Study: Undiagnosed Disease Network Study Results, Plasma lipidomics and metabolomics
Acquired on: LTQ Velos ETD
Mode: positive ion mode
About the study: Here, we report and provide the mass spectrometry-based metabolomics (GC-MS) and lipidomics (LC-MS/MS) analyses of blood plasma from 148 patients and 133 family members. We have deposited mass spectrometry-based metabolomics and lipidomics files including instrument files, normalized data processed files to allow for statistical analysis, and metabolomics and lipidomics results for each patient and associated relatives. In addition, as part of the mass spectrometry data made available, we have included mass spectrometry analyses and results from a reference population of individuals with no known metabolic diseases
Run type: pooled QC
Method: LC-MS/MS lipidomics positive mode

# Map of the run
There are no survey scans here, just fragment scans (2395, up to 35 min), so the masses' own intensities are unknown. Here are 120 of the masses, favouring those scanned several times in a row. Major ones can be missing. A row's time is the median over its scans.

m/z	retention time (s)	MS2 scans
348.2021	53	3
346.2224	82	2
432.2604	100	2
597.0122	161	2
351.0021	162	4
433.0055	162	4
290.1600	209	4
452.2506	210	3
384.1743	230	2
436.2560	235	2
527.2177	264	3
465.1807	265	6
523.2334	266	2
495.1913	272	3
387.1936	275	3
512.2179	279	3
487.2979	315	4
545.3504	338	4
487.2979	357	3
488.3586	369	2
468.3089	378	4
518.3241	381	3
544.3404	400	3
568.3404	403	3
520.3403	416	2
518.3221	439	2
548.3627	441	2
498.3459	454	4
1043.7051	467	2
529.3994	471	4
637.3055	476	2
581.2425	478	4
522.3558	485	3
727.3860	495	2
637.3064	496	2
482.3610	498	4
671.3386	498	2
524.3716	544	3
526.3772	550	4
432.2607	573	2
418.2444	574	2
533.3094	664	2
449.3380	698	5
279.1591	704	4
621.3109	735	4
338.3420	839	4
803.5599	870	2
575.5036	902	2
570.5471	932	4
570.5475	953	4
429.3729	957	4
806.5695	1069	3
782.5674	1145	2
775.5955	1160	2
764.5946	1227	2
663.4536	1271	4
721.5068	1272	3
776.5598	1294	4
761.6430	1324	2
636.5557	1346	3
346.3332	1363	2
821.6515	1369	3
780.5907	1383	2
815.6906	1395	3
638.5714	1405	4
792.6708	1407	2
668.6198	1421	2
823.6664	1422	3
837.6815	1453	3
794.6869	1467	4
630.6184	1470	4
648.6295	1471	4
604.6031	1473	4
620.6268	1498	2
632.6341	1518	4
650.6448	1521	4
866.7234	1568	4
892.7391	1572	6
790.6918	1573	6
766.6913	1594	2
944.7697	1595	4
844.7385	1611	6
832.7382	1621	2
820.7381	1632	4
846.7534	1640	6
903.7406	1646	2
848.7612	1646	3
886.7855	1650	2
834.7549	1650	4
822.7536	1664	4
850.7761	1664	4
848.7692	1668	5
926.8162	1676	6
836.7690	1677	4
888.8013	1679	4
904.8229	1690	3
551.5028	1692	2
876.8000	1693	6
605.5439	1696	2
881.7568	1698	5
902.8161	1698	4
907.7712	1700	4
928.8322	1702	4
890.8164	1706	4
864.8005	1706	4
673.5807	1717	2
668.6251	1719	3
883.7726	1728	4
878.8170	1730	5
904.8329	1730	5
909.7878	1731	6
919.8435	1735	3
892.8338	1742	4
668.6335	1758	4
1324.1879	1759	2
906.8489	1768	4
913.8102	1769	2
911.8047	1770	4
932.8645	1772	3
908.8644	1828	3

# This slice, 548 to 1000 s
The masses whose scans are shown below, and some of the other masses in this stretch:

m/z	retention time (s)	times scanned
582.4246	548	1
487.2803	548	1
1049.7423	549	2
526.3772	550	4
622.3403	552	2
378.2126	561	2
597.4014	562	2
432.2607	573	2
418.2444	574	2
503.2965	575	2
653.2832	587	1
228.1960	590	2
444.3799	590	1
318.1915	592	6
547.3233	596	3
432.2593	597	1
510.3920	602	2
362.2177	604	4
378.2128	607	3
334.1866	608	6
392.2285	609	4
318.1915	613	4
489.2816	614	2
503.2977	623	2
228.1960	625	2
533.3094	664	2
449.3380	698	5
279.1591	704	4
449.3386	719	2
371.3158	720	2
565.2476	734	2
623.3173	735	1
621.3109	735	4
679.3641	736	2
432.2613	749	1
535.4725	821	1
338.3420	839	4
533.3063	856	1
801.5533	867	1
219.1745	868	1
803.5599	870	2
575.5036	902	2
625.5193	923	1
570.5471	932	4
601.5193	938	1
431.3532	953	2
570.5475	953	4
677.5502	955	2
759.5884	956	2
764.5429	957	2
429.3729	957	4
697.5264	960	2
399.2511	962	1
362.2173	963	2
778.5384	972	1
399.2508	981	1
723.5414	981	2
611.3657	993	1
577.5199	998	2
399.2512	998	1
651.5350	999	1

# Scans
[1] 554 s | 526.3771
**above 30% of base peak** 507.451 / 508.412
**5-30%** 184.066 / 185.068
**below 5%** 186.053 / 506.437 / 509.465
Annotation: Tentative composition C26H55NO7P+. The selected precursor is its M+2 isotope peak.

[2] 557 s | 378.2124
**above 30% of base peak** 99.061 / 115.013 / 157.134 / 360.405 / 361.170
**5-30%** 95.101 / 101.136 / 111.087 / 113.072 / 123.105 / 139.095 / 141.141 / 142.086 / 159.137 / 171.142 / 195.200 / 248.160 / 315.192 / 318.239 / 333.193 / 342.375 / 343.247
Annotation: Small ions: 157.134 C8H17N2O+, 142.086 C7H12NO2+, 113.072 C5H9N2O+.

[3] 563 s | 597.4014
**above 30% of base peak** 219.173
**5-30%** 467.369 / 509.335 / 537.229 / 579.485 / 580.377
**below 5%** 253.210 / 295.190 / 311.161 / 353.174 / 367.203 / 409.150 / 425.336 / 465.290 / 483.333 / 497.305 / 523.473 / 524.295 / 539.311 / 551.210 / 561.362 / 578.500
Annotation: Tentative composition C34H53N4O5+.
Assigned peaks:
219.173 C13H21N3+•
580.377 C34H50N3O5+ (NH3 lost)

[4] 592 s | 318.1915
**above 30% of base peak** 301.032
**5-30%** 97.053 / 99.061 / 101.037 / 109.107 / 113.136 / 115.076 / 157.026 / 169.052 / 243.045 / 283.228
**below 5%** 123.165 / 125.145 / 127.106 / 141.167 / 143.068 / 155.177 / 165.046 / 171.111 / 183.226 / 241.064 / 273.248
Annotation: Ion formula C15H28NO6+; adduct and structure open. This scan alone may not settle the call. Much of the strong signal is not assigned to this ion.

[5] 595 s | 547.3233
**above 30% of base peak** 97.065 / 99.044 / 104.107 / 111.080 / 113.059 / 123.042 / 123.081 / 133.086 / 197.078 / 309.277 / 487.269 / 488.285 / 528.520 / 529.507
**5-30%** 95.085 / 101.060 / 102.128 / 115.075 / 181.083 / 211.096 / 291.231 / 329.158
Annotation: Small ions: 133.086 C6H13O3+, 123.081 C8H11O+, 115.075 C6H11O2+, 104.107 C5H14NO+, 102.128 C6H16N+, 101.060 C5H9O2+, 95.085 C7H11+. Often a marker: 133.086 (polyethylene glycol unit), 104.107 (choline); isomers are possible.

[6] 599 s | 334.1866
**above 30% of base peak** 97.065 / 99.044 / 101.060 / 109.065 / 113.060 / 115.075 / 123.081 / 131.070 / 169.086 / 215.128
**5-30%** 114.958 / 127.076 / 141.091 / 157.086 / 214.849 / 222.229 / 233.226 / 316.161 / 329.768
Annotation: Ion C15H28NO7+, likely [M+NH4]+ of C15H24O7; structure open. This scan alone may not settle the call.
Assigned peaks:
97.065 C6H9O+
99.044 C5H7O2+
101.060 C5H9O2+
109.065 C7H9O+
113.060 C6H9O2+
115.075 C6H11O2+
123.081 C8H11O+
127.076 C7H11O2+
131.070 C6H11O3+
141.091 C8H13O2+
157.086 C8H13O3+
169.086 C9H13O3+
215.128 C11H19O4+

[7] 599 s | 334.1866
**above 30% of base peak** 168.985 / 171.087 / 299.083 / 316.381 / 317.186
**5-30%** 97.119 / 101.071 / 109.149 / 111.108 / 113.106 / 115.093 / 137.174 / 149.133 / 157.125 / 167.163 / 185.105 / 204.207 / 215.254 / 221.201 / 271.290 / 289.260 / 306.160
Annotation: Tentative composition C15H28NO7+. This scan alone may not settle the call.

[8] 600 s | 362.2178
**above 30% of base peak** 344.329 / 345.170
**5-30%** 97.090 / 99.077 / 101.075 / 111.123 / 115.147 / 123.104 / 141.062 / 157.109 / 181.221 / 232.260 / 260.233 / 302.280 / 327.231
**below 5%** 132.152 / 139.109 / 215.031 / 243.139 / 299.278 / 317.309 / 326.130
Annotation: Ion formula C17H32NO7+; adduct and structure open. This scan alone may not settle the call.

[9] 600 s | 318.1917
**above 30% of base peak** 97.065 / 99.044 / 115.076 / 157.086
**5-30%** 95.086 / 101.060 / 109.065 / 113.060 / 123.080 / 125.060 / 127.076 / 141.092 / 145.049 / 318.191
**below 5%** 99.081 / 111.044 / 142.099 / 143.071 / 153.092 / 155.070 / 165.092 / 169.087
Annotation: Ion C15H28NO6+, likely [M+NH4]+ of C15H24O6; structure open.
Assigned peaks:
95.086 C7H11+
97.065 C6H9O+
99.044 C5H7O2+
101.060 C5H9O2+
109.065 C7H9O+
113.060 C6H9O2+
115.076 C6H11O2+
123.080 C8H11O+
125.060 C7H9O2+
127.076 C7H11O2+
141.092 C8H13O2+
143.071 C7H11O3+
145.049 C6H9O4+
157.086 C8H13O3+
165.092 C10H13O2+
318.191 C15H28NO6+ precursor
Structure candidates for C15H24O6 [M+NH4]+, most likely first:
CC=COC1C(C2COC(C)(C)O2)OC2OC(C)(C)OC21, p=0.11
not listed, p=0.89

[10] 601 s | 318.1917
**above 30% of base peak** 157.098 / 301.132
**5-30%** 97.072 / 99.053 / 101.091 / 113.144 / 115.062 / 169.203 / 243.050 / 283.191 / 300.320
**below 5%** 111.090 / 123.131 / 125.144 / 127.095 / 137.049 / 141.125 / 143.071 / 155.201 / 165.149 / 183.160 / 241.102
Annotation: Ion formula C15H28NO6+; adduct and structure open. This scan alone may not settle the call. Much of the strong signal is not assigned to this ion.

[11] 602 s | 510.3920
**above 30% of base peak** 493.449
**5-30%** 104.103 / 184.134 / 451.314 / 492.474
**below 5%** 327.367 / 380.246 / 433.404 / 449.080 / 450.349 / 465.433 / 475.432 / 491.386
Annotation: Tentative composition C26H57NO6P+. This scan alone may not settle the call.

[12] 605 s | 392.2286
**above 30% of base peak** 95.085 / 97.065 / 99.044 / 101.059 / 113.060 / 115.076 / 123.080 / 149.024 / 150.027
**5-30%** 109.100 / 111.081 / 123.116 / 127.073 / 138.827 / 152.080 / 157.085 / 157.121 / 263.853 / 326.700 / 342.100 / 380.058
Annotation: Small ions: 123.116 C9H15+, 115.076 C6H11O2+, 113.060 C6H9O2+, 111.081 C7H11O+, 95.085 C7H11+.

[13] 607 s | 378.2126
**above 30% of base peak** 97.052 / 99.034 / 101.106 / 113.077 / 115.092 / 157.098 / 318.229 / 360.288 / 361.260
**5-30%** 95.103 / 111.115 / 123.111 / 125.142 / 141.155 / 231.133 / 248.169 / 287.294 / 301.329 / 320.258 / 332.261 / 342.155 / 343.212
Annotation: Small ions: 157.098 C7H13N2O2+.

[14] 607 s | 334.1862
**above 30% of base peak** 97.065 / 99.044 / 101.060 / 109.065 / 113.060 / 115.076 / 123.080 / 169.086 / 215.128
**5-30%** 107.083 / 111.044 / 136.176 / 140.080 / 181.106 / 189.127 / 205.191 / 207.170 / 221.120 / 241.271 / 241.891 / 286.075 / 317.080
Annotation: Ion C15H28NO7+, likely [M+NH4]+ of C15H24O7; structure open. This scan alone may not settle the call.
Assigned peaks:
97.065 C6H9O+
99.044 C5H7O2+
101.060 C5H9O2+
109.065 C7H9O+
111.044 C6H7O2+
113.060 C6H9O2+
115.076 C6H11O2+
123.080 C8H11O+
169.086 C9H13O3+
189.127 C13H17O+
215.128 C11H19O4+

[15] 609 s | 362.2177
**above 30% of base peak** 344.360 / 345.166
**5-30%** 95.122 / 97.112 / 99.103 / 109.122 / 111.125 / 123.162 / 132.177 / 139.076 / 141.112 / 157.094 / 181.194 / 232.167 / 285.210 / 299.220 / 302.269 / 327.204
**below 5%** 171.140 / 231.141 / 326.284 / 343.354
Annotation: Ion formula C17H32NO7+; adduct and structure open. This scan alone may not settle the call.

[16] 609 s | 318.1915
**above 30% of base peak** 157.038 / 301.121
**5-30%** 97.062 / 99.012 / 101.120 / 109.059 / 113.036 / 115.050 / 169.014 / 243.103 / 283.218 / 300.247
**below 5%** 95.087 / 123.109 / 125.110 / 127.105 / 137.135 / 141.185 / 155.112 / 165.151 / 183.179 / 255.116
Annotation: Ion formula C15H28NO6+; adduct and structure open. This scan alone may not settle the call. Much of the strong signal is not assigned to this ion.

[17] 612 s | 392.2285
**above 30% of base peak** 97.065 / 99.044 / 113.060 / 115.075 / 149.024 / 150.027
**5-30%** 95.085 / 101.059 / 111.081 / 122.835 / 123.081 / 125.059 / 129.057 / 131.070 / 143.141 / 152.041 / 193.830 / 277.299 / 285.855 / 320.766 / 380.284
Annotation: Small ions: 131.070 C6H11O3+, 123.081 C8H11O+, 113.060 C6H9O2+, 111.081 C7H11O+, 99.044 C5H7O2+, 95.085 C7H11+.

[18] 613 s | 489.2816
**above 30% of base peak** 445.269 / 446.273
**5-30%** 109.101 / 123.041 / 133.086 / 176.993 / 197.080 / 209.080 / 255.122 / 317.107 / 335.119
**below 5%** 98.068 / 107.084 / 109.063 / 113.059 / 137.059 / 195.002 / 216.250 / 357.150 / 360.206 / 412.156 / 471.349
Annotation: Tentative composition C26H42NaO7+. This scan alone may not settle the call.

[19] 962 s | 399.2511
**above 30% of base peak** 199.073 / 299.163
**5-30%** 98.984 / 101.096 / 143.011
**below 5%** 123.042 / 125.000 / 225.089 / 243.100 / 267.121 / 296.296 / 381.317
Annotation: Putatively Tri(butoxyethyl)phosphate (C18H39O7P, [M+H]+): CCCCOCCOP(=O)(OCCOCCCC)OCCOCCCC. Class: Organic acids and derivatives / Organic phosphoric acids and derivatives.
Assigned peaks:
98.984 H4O4P+
101.096 C6H13O+
125.000 C2H6O4P+
143.011 C2H8O5P+
199.073 C6H16O5P+
225.089 C8H18O5P+
243.100 C8H20O6P+
299.163 C12H28O6P+

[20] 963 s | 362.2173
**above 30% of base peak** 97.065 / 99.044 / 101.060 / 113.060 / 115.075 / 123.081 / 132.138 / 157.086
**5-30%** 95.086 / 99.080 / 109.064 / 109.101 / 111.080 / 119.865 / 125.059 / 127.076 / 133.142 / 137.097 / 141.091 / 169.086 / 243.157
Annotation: Ion formula C17H32NO7+; adduct and structure open.
Assigned peaks:
95.086 C7H11+
97.065 C6H9O+
99.044 C5H7O2+
101.060 C5H9O2+
109.064 C7H9O+
109.101 C8H13+
111.080 C7H11O+
113.060 C6H9O2+
115.075 C6H11O2+
123.081 C8H11O+
125.059 C7H9O2+
127.076 C7H11O2+
137.097 C9H13O+
141.091 C8H13O2+
157.086 C8H13O3+
169.086 C9H13O3+

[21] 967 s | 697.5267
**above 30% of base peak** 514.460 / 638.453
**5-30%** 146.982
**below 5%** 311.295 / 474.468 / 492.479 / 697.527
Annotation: Lipid SM 32:1;O2 (C37H75N2O6P, [M+Na]+); chains and positions are not fixed.
Assigned peaks:
146.982 C2H5NaO4P+
638.453 C34H66NNaO6P+ (C3H9N lost)
697.527 C37H75N2NaO6P+ precursor

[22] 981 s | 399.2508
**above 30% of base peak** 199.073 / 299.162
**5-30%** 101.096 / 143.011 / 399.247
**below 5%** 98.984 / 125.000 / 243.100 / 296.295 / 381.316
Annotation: C18H39O7P, seen as [M+H]+. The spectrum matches Tri(butoxyethyl)phosphate, CCCCOCCOP(=O)(OCCOCCCC)OCCOCCCC (MSI level 2). Belongs to Organic acids and derivatives / Organic phosphoric acids and derivatives.
Assigned peaks:
98.984 H4O4P+
101.096 C6H13O+
125.000 C2H6O4P+
143.011 C2H8O5P+
199.073 C6H16O5P+
243.100 C8H20O6P+
299.162 C12H28O6P+
399.247 C18H40O7P+ precursor

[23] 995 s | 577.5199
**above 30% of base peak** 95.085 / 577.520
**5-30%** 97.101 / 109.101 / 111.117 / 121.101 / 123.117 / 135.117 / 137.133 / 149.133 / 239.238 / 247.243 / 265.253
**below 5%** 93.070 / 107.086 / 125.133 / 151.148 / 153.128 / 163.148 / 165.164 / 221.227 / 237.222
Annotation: Ion formula C37H69O4+; adduct and structure open. Class: Glycerolipids.
Assigned peaks:
93.070 C7H9+
95.085 C7H11+
97.101 C7H13+
107.086 C8H11+
109.101 C8H13+
111.117 C8H15+
121.101 C9H13+
123.117 C9H15+
125.133 C9H17+
135.117 C10H15+
137.133 C10H17+
149.133 C11H17+
151.148 C11H19+
153.128 C10H17O+
163.148 C12H19+
165.164 C12H21+
221.227 C16H29+
237.222 C16H29O+
239.238 C16H31O+
247.243 C18H31+
265.253 C18H33O+
577.520 C37H69O4+ precursor

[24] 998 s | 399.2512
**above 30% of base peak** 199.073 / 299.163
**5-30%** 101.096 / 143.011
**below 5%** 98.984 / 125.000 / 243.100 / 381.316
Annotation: [M+H]+, C18H39O7P, O(CCCC)CCOP(=O)(OCCOCCCC)OCCOCCCC, Tri(butoxyethyl)phosphate [level 2]. Belongs to Organic acids and derivatives / Organic phosphoric acids and derivatives.
Assigned peaks:
98.984 H4O4P+
101.096 C6H13O+
125.000 C2H6O4P+
143.011 C2H8O5P+
199.073 C6H16O5P+
243.100 C8H20O6P+
299.163 C12H28O6P+

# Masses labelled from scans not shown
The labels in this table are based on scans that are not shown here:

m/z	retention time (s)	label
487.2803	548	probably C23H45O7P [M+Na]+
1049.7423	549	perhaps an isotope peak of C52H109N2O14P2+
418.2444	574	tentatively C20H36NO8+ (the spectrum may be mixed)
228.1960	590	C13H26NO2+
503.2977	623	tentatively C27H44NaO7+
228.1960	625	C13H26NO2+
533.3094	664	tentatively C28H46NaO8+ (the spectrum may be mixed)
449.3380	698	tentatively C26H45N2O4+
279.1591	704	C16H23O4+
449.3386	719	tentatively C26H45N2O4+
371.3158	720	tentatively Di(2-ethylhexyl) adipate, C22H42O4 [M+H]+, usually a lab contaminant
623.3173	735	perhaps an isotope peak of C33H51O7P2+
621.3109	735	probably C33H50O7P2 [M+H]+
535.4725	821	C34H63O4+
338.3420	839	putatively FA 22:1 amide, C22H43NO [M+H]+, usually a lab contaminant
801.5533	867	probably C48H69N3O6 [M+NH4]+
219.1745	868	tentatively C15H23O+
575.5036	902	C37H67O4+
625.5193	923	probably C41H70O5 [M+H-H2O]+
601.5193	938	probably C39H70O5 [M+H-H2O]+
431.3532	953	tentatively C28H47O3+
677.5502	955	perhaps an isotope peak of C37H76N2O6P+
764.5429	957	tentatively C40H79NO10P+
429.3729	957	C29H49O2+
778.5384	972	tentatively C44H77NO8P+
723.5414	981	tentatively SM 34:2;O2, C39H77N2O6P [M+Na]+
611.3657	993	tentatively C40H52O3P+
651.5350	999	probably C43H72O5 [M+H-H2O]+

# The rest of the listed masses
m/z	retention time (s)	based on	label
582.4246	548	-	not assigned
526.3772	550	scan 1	perhaps an isotope peak of C26H55NO7P+
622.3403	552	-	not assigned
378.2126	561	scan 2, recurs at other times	not assigned (perhaps background, or a peak's tail)
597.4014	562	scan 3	tentatively C34H53N4O5+
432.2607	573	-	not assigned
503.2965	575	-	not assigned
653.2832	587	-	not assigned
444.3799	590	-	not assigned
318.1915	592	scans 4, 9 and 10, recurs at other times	probably C15H24O6 [M+NH4]+ (perhaps background, or a peak's tail)
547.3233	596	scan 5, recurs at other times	not assigned (perhaps background, or a peak's tail)
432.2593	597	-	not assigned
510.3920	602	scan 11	tentatively C26H57NO6P+
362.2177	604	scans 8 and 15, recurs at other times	probably C17H32NO7+ (perhaps background, or a peak's tail)
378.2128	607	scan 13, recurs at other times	not assigned (perhaps background, or a peak's tail)
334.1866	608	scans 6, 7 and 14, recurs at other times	probably C15H24O7 [M+NH4]+ (perhaps background, or a peak's tail)
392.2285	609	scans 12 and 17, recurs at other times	not assigned (perhaps background, or a peak's tail)
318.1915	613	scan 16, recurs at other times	probably C15H28NO6+ (the spectrum may be mixed) (perhaps background, or a peak's tail)
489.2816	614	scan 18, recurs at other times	tentatively C26H42NaO7+ (perhaps background, or a peak's tail)
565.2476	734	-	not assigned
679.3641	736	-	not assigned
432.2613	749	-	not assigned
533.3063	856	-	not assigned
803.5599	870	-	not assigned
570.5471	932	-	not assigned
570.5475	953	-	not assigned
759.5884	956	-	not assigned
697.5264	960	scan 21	SM 32:1;O2, C37H75N2O6P [M+Na]+
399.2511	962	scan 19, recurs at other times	putatively Tri(butoxyethyl)phosphate, C18H39O7P [M+H]+, usually a lab contaminant (perhaps background, or a peak's tail)
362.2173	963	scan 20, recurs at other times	C17H32NO7+ (perhaps background, or a peak's tail)
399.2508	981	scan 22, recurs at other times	putatively Tri(butoxyethyl)phosphate, C18H39O7P [M+H]+, usually a lab contaminant (perhaps background, or a peak's tail)
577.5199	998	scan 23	C37H69O4+
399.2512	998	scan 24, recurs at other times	putatively Tri(butoxyethyl)phosphate, C18H39O7P [M+H]+, usually a lab contaminant (perhaps background, or a peak's tail)